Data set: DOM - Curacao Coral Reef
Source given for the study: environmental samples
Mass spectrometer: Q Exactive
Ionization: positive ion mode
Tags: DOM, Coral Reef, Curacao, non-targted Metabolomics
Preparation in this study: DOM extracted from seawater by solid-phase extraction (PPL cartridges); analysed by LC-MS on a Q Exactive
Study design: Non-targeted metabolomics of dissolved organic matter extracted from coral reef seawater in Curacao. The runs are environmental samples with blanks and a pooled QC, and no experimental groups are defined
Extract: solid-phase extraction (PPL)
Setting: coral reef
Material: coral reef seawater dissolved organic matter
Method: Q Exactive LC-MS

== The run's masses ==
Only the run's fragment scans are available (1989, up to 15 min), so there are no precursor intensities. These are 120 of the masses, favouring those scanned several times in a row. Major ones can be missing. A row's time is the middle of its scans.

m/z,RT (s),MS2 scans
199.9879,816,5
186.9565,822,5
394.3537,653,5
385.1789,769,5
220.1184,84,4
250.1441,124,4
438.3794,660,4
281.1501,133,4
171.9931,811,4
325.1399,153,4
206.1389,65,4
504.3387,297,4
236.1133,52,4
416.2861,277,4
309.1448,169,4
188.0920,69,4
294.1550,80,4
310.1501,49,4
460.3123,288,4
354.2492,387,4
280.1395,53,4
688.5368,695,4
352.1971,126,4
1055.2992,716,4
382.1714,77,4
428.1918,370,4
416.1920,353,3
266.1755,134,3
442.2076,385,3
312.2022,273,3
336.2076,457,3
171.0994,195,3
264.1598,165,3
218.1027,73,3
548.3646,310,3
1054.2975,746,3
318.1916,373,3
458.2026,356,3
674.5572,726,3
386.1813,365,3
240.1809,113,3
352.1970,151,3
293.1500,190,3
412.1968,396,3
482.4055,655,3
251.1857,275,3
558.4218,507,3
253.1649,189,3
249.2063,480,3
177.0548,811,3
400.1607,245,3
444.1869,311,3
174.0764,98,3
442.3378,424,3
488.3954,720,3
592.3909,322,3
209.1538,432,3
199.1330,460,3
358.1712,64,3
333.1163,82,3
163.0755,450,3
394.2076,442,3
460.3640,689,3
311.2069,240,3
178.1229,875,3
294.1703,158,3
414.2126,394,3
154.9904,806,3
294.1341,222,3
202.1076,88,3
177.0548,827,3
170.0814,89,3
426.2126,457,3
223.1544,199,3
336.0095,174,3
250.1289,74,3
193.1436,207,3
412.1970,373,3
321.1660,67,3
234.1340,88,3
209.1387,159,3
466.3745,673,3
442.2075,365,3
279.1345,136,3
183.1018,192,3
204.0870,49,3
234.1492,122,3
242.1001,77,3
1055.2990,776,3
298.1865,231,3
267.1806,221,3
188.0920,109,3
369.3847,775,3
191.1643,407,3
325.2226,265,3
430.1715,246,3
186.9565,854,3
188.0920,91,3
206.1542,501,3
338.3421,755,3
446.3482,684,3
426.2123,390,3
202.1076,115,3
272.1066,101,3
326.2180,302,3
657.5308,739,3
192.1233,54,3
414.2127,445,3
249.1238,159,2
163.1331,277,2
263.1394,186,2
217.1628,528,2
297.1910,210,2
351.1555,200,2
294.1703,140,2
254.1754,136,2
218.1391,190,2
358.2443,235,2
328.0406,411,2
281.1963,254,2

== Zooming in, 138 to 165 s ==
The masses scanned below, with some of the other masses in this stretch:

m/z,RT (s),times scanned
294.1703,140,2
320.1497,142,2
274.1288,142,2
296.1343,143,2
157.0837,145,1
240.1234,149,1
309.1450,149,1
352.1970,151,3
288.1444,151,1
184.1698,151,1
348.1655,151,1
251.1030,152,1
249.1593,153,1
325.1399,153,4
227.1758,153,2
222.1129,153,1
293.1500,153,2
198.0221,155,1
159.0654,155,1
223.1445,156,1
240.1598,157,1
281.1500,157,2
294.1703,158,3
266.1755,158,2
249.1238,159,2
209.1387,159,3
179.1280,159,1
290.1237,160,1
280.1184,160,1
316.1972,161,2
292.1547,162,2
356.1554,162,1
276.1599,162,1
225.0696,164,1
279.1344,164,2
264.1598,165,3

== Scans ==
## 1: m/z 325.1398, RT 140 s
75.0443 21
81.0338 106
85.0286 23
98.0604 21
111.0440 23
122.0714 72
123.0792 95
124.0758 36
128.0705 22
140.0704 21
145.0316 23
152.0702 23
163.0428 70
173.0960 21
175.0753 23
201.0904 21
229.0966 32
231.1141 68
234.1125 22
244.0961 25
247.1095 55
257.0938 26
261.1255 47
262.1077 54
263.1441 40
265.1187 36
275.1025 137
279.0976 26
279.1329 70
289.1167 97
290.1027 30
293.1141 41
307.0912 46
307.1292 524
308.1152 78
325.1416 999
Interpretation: Mass differences fit H2O to 307.1292, CH2O2 to 279.1329. Ranked ion formulas (unconfirmed): C15H21N2O6+ 0.96. Top candidate: [M+H]+ of C15H20N2O6. Under C15H21N2O6+: fragment formulas: 307.1292 C15H19N2O5+, 293.1141 C14H17N2O5+, 290.1027 C15H16NO5+, 279.0976 C13H15N2O5+, 275.1025 C14H15N2O4+, 265.1187 C13H17N2O4+, 262.1077 C14H16NO4+, 244.0961 C14H14NO3+, 234.1125 C13H16NO3+, 229.0966 C13H13N2O2+, 201.0904 C13H13O2+, 175.0753 C11H11O2+, 173.0960 C12H13O+, 152.0702 C8H10NO2+, 140.0704 C7H10NO2+, 128.0705 C6H10NO2+, 124.0758 C7H10NO+, 111.0440 C6H7O2+, 98.0604 C5H8NO+, 85.0286 C4H5O2+, 81.0338 C5H5O+, 75.0443 C3H7O2+.

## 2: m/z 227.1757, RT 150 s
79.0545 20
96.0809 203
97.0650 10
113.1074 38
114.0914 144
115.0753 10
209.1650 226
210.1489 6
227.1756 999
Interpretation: The ion is C12H23N2O2+.
Peak formulas, by exact mass: 227.1756 = C12H23N2O2+ (precursor); 209.1650 = C12H21N2O+ (loss of H2O); 115.0753 = C6H11O2+; 114.0914 = C6H12NO+; 113.1074 = C6H13N2+; 97.0650 = C6H9O+; 96.0809 = C6H10N+; 79.0545 = C6H7+

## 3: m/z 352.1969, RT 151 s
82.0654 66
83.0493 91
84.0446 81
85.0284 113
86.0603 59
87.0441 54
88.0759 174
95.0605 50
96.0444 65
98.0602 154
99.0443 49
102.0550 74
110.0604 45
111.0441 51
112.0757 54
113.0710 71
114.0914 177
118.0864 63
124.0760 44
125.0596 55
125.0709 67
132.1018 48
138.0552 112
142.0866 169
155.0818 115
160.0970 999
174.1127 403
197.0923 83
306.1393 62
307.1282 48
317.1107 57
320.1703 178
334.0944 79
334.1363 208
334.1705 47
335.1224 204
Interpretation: Ion C15H30NO8+, likely [M+H]+ of C15H29NO8; structure open. Class: Organooxygen compounds.
Peak formulas, by exact mass: 320.1703 = C14H26NO7+ (loss of CH4O); 174.1127 = C8H16NO3+; 160.0970 = C7H14NO3+; 142.0866 = C7H12NO2+; 138.0552 = C7H8NO2+; 132.1018 = C6H14NO2+; 125.0596 = C7H9O2+; 124.0760 = C7H10NO+; 118.0864 = C5H12NO2+; 114.0914 = C6H12NO+; 112.0757 = C6H10NO+; 111.0441 = C6H7O2+; 110.0604 = C6H8NO+; 102.0550 = C4H8NO2+; 99.0443 = C5H7O2+; 98.0602 = C5H8NO+; 96.0444 = C5H6NO+; 88.0759 = C4H10NO+; 87.0441 = C4H7O2+; 86.0603 = C4H8NO+; 85.0284 = C4H5O2+; 84.0446 = C4H6NO+; 83.0493 = C5H7O+; 82.0654 = C5H8N+

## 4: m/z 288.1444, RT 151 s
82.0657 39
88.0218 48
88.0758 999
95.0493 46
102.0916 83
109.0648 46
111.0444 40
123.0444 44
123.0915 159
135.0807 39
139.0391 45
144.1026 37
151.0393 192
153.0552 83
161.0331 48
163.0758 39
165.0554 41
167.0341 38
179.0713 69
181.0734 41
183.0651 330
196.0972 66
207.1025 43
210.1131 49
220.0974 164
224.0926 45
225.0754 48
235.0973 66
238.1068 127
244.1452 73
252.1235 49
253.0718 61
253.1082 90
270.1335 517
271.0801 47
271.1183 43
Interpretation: The ion is C13H22NO6+.
Peak formulas, by exact mass: 271.1183 = C13H19O6+ (loss of NH3); 270.1335 = C13H20NO5+ (loss of H2O); 253.1082 = C13H17O5+ (loss of H2O + NH3); 252.1235 = C13H18NO4+ (loss of 2 H2O); 238.1068 = C12H16NO4+; 235.0973 = C13H15O4+ (loss of 2 H2O + NH3); 225.0754 = C11H13O5+; 224.0926 = C11H14NO4+; 220.0974 = C12H14NO3+; 210.1131 = C11H16NO3+ (loss of C2H6O3); 207.1025 = C12H15O3+; 196.0972 = C10H14NO3+ (loss of C3H8O3); 183.0651 = C9H11O4+; 179.0713 = C10H11O3+; 153.0552 = C8H9O3+; 151.0393 = C8H7O3+; 139.0391 = C7H7O3+; 123.0444 = C7H7O2+; 109.0648 = C7H9O+; 102.0916 = C5H12NO+; 95.0493 = C6H7O+; 88.0758 = C4H10NO+

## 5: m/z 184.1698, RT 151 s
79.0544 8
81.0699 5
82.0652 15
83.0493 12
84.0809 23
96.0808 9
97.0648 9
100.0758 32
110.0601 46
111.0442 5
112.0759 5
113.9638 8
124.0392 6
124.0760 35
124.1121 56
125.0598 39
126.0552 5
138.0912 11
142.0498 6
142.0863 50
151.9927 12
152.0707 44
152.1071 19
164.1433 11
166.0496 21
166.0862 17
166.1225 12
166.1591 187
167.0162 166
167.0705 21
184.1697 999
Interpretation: Ion C11H22NO+, likely [M+H]+ of C11H21NO; structure open.

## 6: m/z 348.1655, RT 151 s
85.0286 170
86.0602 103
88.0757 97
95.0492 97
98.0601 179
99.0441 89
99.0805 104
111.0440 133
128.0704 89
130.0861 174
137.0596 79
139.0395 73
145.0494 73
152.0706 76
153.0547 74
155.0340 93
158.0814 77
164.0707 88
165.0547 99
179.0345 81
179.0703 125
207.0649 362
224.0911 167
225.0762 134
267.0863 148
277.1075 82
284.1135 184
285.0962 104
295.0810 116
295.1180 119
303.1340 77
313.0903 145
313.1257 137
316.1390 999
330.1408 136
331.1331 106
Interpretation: Ion C15H26NO8+, likely [M+H]+ of C15H25NO8; structure open.
Peak formulas, by exact mass: 316.1390 = C14H22NO7+ (loss of CH4O); 295.1180 = C15H19O6+ (loss of 2 H2O + NH3); 285.0962 = C13H17O7+; 284.1135 = C13H18NO6+; 277.1075 = C15H17O5+; 267.0863 = C13H15O6+; 179.0703 = C10H11O3+; 179.0345 = C9H7O4+; 165.0547 = C9H9O3+; 164.0707 = C9H10NO2+; 158.0814 = C7H12NO3+; 155.0340 = C7H7O4+; 153.0547 = C8H9O3+; 152.0706 = C8H10NO2+; 145.0494 = C6H9O4+; 139.0395 = C7H7O3+; 137.0596 = C8H9O2+; 130.0861 = C6H12NO2+; 128.0704 = C6H10NO2+; 111.0440 = C6H7O2+; 99.0805 = C6H11O+; 99.0441 = C5H7O2+; 98.0601 = C5H8NO+; 95.0492 = C6H7O+; 88.0757 = C4H10NO+; 86.0602 = C4H8NO+; 85.0286 = C4H5O2+

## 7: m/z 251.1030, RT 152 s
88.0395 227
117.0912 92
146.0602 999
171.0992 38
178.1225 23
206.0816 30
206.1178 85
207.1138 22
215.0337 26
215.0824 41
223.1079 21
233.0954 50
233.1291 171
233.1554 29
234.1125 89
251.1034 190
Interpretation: Ion C12H15N2O4+, likely [M+H]+ of C12H14N2O4; structure open.
Structure candidates for C12H14N2O4 [M+H]+, most likely first: 10% COC(=O)C(N)CC1(O)C(=O)Nc2ccccc21 (in silico); 90% none of these
Peak formulas, by exact mass: 251.1034 = C12H15N2O4+ (precursor); 215.0824 = C12H11N2O2+ (loss of 2 H2O); 146.0602 = C9H8NO+; 88.0395 = C3H6NO2+

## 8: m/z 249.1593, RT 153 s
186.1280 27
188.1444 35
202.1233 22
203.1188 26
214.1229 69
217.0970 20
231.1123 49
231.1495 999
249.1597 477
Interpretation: Mass differences fit H2O to 231.1495. Ranked ion formulas (unconfirmed): C14H21N2O2+ 0.84. Top candidate: [M+H]+ of C14H20N2O2. Under C14H21N2O2+: assigned product ions: 231.1495 C14H19N2O+, 214.1229 C14H16NO+.

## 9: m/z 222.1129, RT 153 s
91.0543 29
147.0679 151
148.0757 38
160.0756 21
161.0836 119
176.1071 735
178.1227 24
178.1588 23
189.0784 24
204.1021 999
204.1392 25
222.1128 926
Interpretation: The ion is C12H16NO3+.
Peak formulas, by exact mass: 222.1128 = C12H16NO3+ (precursor); 204.1021 = C12H14NO2+ (loss of H2O); 176.1071 = C11H14NO+ (loss of CH2O2); 161.0836 = C10H11NO+•; 147.0679 = C9H9NO+•

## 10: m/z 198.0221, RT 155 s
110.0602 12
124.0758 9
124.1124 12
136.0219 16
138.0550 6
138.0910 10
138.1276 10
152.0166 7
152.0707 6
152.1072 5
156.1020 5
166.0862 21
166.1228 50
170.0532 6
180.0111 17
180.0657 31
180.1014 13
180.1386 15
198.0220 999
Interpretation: Mass differences fit H2O to 180.0111, CH2O2 to 152.0166. Small ions: 138.0550 C7H8NO2+, 110.0602 C6H8NO+.

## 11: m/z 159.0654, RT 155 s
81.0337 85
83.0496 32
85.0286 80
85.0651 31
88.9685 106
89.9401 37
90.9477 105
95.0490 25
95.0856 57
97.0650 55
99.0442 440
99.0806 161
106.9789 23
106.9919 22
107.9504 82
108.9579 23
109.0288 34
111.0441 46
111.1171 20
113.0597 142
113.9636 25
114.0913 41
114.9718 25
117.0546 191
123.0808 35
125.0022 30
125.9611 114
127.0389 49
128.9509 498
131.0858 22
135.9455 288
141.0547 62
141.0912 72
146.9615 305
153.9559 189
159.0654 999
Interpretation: Ion C7H11O4+, likely [M+H]+ of C7H10O4; structure open.

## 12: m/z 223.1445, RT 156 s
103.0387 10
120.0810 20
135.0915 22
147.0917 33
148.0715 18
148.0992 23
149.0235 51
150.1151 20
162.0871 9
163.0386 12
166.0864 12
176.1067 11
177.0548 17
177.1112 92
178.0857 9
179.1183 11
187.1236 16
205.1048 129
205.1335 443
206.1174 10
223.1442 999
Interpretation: The ion is C12H19N2O2+.
Peak formulas, by exact mass: 223.1442 = C12H19N2O2+ (precursor); 205.1335 = C12H17N2O+ (loss of H2O); 147.0917 = C9H11N2+ (loss of C3H8O2); 135.0915 = C8H11N2+ (loss of C4H8O2); 120.0810 = C8H10N+

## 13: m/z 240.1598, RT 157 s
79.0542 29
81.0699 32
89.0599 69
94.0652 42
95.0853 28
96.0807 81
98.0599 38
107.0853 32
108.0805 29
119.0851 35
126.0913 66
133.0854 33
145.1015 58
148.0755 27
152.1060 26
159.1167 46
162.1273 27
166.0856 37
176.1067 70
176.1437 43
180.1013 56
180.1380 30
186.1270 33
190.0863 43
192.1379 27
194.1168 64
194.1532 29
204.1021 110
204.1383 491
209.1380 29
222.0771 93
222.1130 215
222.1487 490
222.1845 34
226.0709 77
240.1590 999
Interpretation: Ion C13H22NO3+, likely [M+H]+ of C13H21NO3; structure open.
Peak formulas, by exact mass: 240.1590 = C13H22NO3+ (precursor); 222.1487 = C13H20NO2+ (loss of H2O); 204.1383 = C13H18NO+ (loss of 2 H2O); 194.1532 = C12H20NO+ (loss of CH2O2); 194.1168 = C11H16NO2+ (loss of C2H6O); 192.1379 = C12H18NO+ (loss of CH4O2); 186.1270 = C13H16N+ (loss of 3 H2O); 180.1380 = C11H18NO+ (loss of C2H4O2); 180.1013 = C10H14NO2+ (loss of C3H8O); 176.1437 = C12H18N+ (loss of CH2O2 + H2O); 176.1067 = C11H14NO+; 166.0856 = C9H12NO2+ (loss of C4H10O); 162.1273 = C11H16N+ (loss of C2H6O3); 159.1167 = C12H15+; 145.1015 = C11H13+; 126.0913 = C7H12NO+; 119.0851 = C9H11+; 108.0805 = C7H10N+; 107.0853 = C8H11+; 98.0599 = C5H8NO+; 96.0807 = C6H10N+; 95.0853 = C7H11+; 94.0652 = C6H8N+; 81.0699 = C6H9+; 79.0542 = C6H7+

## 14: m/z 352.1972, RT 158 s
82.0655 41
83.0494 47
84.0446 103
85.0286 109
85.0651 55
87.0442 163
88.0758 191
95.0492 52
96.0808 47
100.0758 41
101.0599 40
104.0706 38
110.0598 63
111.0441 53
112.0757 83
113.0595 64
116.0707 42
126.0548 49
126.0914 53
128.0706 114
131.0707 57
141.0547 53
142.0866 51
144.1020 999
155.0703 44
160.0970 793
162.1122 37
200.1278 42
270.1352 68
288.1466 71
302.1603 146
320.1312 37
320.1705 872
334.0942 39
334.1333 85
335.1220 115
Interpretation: Mass differences fit CH4O to 320.1705. Ranked ion formulas (unconfirmed): C15H30NO8+ 0.82. Under C15H30NO8+: assigned product ions: 320.1705 C14H26NO7+, 302.1603 C14H24NO6+, 200.1278 C10H18NO3+, 160.0970 C7H14NO3+, 155.0703 C8H11O3+, 141.0547 C7H9O3+, 131.0707 C6H11O3+, 113.0595 C6H9O2+, 111.0441 C6H7O2+, 101.0599 C5H9O2+, 95.0492 C6H7O+, 87.0442 C4H7O2+, 85.0651 C5H9O+, 85.0286 C4H5O2+, 83.0494 C5H7O+.

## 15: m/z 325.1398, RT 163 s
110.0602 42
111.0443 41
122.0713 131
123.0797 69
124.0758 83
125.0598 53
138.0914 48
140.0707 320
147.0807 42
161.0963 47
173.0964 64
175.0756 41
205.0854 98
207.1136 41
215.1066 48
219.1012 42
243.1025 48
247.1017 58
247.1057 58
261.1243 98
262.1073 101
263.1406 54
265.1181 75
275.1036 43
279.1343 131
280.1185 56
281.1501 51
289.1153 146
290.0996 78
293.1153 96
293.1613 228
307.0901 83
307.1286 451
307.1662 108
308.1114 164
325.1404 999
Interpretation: The ion is C15H21N2O6+.
Peak formulas, by exact mass: 325.1404 = C15H21N2O6+ (precursor); 307.1286 = C15H19N2O5+ (loss of H2O); 281.1501 = C14H21N2O4+ (loss of CO2); 280.1185 = C14H18NO5+ (loss of CH3NO); 279.1343 = C14H19N2O4+ (loss of CH2O2); 275.1036 = C14H15N2O4+; 265.1181 = C13H17N2O4+ (loss of C2H4O2); 262.1073 = C14H16NO4+ (loss of CH5NO2); 261.1243 = C14H17N2O3+ (loss of CH2O2 + H2O); 219.1012 = C13H15O3+; 215.1066 = C14H15O2+; 207.1136 = C11H15N2O2+; 205.0854 = C12H13O3+; 175.0756 = C11H11O2+; 173.0964 = C12H13O+; 161.0963 = C11H13O+; 147.0807 = C10H11O+; 140.0707 = C7H10NO2+; 138.0914 = C8H12NO+; 125.0598 = C7H9O2+; 124.0758 = C7H10NO+; 123.0797 = C8H11O+; 111.0443 = C6H7O2+; 110.0602 = C6H8NO+

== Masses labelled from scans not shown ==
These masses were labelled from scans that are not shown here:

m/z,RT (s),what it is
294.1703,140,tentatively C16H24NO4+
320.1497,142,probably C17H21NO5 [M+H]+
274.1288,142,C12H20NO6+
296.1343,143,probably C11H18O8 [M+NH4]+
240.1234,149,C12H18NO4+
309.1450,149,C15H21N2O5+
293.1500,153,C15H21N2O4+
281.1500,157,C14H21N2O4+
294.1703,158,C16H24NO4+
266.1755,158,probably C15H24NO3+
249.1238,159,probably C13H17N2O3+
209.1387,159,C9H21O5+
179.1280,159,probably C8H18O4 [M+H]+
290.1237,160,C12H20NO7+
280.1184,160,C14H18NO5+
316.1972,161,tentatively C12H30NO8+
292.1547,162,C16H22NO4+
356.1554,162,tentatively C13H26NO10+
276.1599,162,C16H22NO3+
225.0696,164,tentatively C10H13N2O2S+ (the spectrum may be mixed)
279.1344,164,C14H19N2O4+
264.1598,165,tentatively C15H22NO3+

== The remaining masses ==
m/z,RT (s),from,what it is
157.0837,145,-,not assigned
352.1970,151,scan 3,probably C15H29NO8 [M+H]+
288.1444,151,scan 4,C13H22NO6+
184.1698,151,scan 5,probably C11H21NO [M+H]+
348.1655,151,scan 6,probably C15H25NO8 [M+H]+
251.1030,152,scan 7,probably C12H14N2O4 [M+H]+
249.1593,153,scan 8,not assigned
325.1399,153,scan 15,C15H21N2O6+
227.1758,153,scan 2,C12H23N2O2+
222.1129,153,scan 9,C12H16NO3+
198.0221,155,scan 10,not assigned
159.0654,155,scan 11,probably C7H10O4 [M+H]+
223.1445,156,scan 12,C12H19N2O2+
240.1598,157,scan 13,probably C13H21NO3 [M+H]+